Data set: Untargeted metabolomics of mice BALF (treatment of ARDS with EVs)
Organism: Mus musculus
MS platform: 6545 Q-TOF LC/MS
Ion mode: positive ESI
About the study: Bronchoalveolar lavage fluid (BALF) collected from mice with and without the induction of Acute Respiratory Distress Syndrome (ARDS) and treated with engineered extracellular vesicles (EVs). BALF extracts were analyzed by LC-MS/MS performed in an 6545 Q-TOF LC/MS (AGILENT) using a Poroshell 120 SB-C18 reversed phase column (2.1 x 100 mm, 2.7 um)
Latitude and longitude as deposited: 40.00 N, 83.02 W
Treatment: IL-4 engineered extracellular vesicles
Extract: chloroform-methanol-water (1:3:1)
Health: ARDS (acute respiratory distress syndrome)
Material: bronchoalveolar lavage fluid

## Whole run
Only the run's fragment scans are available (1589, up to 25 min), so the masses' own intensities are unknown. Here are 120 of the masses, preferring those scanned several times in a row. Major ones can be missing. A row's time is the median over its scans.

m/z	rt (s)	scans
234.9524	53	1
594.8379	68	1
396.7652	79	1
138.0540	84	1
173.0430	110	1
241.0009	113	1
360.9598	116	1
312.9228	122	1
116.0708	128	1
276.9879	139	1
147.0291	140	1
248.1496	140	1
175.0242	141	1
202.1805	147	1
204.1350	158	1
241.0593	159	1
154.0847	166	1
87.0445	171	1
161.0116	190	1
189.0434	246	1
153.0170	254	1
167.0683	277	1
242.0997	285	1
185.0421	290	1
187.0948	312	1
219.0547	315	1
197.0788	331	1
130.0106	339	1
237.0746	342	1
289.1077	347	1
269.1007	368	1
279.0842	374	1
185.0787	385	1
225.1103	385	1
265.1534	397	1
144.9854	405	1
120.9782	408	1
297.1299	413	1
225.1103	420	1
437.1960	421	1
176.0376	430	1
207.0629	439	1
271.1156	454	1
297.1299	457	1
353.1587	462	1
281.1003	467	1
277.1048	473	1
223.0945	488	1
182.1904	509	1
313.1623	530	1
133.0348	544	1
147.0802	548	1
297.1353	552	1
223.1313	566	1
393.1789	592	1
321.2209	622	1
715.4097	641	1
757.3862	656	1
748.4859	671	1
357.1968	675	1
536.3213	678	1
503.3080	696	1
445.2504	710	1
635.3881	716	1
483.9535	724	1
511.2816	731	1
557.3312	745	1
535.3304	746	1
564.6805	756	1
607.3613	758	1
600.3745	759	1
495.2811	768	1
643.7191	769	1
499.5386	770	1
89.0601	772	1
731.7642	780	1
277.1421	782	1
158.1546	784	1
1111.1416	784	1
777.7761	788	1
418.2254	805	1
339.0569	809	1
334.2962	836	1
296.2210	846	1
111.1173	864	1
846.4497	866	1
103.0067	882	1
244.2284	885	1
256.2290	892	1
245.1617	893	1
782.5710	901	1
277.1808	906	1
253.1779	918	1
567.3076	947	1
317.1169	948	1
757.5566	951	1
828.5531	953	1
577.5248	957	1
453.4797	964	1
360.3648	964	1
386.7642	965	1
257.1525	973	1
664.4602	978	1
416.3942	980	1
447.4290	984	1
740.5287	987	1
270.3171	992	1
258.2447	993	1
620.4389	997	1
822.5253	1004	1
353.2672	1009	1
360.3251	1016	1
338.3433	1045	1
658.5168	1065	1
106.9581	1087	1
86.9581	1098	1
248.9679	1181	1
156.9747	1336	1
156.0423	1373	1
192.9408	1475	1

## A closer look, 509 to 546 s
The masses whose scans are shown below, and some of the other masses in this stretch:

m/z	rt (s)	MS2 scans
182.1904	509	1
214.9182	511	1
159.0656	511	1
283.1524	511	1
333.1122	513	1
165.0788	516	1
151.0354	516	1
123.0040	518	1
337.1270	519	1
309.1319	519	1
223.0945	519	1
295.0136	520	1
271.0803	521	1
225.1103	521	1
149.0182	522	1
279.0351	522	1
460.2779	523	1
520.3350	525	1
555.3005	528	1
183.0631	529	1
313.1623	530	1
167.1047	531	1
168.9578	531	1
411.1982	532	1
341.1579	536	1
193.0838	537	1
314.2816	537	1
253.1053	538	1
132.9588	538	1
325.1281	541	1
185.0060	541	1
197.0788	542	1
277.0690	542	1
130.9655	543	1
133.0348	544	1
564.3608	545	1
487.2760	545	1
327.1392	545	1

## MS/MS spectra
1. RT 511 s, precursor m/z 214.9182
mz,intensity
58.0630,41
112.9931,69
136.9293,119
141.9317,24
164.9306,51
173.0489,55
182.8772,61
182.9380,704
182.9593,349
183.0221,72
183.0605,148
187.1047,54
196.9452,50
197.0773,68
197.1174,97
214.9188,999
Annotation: Likely inorganic or metal-containing ion. This scan alone may not settle the call.

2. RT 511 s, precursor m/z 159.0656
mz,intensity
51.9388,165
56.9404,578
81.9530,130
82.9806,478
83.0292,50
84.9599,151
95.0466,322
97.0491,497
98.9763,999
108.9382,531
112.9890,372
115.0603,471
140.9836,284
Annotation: Tentative composition C7H11O4+. This scan alone may not settle the call. Some main peaks are unassigned, so the spectrum may be mixed.

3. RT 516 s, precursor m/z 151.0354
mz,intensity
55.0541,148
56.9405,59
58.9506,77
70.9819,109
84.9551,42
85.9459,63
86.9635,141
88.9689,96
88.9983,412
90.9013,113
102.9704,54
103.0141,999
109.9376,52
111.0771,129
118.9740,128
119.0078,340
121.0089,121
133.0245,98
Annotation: Mass differences fit CH4O to 119.0078. Tentative formulas, best first: C3H7N2O5+, score 0.62. Top candidate: [M+H]+ of C3H6N2O5. If C3H7N2O5+: assigned product ions: 133.0245 C3H5N2O4+, 119.0078 C2H3N2O4+, 103.0141 C2H3N2O3+.

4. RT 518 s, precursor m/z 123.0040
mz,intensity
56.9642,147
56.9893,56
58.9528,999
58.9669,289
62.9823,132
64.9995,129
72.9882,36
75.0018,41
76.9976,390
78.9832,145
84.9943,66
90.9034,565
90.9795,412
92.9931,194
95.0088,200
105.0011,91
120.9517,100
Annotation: Likely inorganic or metal-containing ion. This scan alone may not settle the call.

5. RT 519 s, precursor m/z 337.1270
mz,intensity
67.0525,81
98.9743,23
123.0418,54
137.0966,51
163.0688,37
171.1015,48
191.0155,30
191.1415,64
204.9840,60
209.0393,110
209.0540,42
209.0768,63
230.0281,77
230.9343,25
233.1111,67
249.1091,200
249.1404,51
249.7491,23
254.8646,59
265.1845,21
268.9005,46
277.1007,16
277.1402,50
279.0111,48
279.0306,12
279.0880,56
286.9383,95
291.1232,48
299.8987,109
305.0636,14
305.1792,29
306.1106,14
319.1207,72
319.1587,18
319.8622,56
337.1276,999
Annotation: Tentative composition C15H22NaO7+.

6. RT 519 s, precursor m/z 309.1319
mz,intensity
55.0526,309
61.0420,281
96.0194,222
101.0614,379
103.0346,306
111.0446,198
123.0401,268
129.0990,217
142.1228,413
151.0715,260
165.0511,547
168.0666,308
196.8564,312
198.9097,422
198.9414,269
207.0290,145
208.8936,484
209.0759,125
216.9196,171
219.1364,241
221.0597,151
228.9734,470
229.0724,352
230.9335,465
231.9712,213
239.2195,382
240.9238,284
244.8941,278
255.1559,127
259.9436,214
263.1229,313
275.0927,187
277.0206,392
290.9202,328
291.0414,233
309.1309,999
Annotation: No annotation.

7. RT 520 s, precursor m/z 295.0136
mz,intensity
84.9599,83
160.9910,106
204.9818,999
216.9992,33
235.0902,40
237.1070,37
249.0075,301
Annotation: Likely inorganic or metal-containing ion.

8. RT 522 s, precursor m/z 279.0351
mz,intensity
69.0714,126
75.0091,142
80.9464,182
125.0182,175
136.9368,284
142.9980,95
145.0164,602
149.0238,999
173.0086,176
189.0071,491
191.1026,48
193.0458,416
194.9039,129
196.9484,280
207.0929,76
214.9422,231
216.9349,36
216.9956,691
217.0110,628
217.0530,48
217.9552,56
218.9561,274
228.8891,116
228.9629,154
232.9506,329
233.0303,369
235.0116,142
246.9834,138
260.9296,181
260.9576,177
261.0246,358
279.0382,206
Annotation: Mass differences fit H2O to 261.0246, CH2O2 to 233.0303.

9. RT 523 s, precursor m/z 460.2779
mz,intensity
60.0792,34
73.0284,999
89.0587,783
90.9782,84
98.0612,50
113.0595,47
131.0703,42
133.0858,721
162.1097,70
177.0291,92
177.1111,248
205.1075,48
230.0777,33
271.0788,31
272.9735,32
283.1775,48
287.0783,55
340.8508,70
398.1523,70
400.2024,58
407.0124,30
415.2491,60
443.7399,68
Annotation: Tentative composition C19H42NO11+. This ion alone may not settle the call.
Fragment ions: 73.0284 C3H5O2+; 113.0595 C6H9O2+; 131.0703 C6H11O3+; 133.0858 C6H13O3+; 205.1075 C9H17O5+; 283.1775 C12H27O7+

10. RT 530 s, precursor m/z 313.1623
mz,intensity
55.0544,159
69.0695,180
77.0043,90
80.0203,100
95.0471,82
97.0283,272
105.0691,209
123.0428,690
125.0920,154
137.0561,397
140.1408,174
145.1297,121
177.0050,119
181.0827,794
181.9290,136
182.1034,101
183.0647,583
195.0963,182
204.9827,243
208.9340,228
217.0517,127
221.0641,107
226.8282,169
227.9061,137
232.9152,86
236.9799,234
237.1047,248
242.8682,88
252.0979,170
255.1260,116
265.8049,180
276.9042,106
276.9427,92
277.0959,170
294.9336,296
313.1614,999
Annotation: Not annotated.

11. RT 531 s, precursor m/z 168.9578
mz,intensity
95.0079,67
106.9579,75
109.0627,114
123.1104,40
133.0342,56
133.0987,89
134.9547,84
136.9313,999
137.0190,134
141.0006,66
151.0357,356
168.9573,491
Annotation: Likely inorganic or metal-containing ion. This scan alone may not settle the call.

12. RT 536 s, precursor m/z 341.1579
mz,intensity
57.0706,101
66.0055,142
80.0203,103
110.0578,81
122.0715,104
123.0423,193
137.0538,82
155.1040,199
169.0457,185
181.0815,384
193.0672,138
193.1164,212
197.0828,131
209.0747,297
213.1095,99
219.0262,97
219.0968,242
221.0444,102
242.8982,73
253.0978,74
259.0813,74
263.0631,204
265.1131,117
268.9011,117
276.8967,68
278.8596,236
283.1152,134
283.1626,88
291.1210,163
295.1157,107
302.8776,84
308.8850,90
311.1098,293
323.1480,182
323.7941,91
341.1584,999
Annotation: Tentative composition C15H26NaO7+. This spectrum alone may not be enough to confirm it.

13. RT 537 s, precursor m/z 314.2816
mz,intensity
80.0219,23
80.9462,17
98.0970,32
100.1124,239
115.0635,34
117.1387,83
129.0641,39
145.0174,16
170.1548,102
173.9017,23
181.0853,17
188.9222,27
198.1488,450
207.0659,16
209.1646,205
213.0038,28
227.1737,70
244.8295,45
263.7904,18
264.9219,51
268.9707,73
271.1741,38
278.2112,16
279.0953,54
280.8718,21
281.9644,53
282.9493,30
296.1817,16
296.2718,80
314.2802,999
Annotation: Mass differences fit H2O to 296.2718. Tentative formulas, best first: C17H36N3O2+, score 0.53. Top candidate: [M+H]+ of C17H35N3O2. If C17H36N3O2+: assigned ions: 296.2718 C17H34N3O+, 198.1488 C11H20NO2+, 170.1548 C10H20NO+, 117.1387 C6H17N2+, 100.1124 C6H14N+, 98.0970 C6H12N+.

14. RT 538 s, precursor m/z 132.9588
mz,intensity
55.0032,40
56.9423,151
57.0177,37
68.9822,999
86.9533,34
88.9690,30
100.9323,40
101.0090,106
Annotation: Likely inorganic or metal-containing ion.

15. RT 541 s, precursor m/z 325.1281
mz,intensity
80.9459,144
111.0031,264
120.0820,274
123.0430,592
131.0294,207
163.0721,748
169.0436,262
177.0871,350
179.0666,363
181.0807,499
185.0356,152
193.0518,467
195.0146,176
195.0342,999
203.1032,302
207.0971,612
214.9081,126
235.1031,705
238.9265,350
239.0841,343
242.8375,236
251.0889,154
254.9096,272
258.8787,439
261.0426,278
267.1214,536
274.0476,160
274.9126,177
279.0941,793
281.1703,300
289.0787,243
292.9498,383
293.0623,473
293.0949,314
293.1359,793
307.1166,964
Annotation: Mass differences fit H2O to 307.1166.

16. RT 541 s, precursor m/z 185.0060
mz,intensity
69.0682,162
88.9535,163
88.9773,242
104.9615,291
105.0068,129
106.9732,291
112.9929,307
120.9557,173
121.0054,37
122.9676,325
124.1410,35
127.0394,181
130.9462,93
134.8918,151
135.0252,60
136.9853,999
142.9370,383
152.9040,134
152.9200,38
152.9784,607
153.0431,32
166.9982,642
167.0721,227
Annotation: Likely inorganic or metal-containing ion.

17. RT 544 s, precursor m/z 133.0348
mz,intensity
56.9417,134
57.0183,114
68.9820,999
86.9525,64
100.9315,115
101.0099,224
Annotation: Probably not a sample metabolite as such: magnesium adduct ion, MgC3H9O4+.

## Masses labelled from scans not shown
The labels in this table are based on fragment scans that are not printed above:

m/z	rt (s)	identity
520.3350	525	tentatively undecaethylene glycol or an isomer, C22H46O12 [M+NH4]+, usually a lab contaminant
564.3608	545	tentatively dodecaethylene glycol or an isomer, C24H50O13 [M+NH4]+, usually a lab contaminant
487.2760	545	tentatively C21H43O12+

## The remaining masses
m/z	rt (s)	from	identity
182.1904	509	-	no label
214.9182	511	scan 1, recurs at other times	probably an inorganic or metal-containing ion (perhaps background, or a peak's tail)
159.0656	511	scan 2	tentatively C7H11O4+ (the spectrum may be mixed)
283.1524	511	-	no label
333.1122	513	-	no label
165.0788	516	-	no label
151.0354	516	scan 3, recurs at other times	no label (perhaps background, or a peak's tail)
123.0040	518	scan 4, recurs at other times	probably an inorganic or metal-containing ion (perhaps background, or a peak's tail)
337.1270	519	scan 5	tentatively C15H22NaO7+
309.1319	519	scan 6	no label
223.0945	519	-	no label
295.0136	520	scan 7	probably an inorganic or metal-containing ion
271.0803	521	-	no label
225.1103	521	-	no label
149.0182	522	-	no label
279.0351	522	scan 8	no label
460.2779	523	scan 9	tentatively C19H42NO11+
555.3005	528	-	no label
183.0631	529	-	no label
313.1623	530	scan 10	no label
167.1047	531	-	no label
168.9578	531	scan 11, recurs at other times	probably an inorganic or metal-containing ion (perhaps background, or a peak's tail)
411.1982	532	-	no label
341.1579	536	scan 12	tentatively C15H26NaO7+
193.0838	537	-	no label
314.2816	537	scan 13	no label
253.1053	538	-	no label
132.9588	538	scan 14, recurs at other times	probably an inorganic or metal-containing ion (perhaps background, or a peak's tail)
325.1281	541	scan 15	no label
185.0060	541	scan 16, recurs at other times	probably an inorganic or metal-containing ion (perhaps background, or a peak's tail)
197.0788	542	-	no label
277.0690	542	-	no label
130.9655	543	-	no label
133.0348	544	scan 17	probably a magnesium adduct ion
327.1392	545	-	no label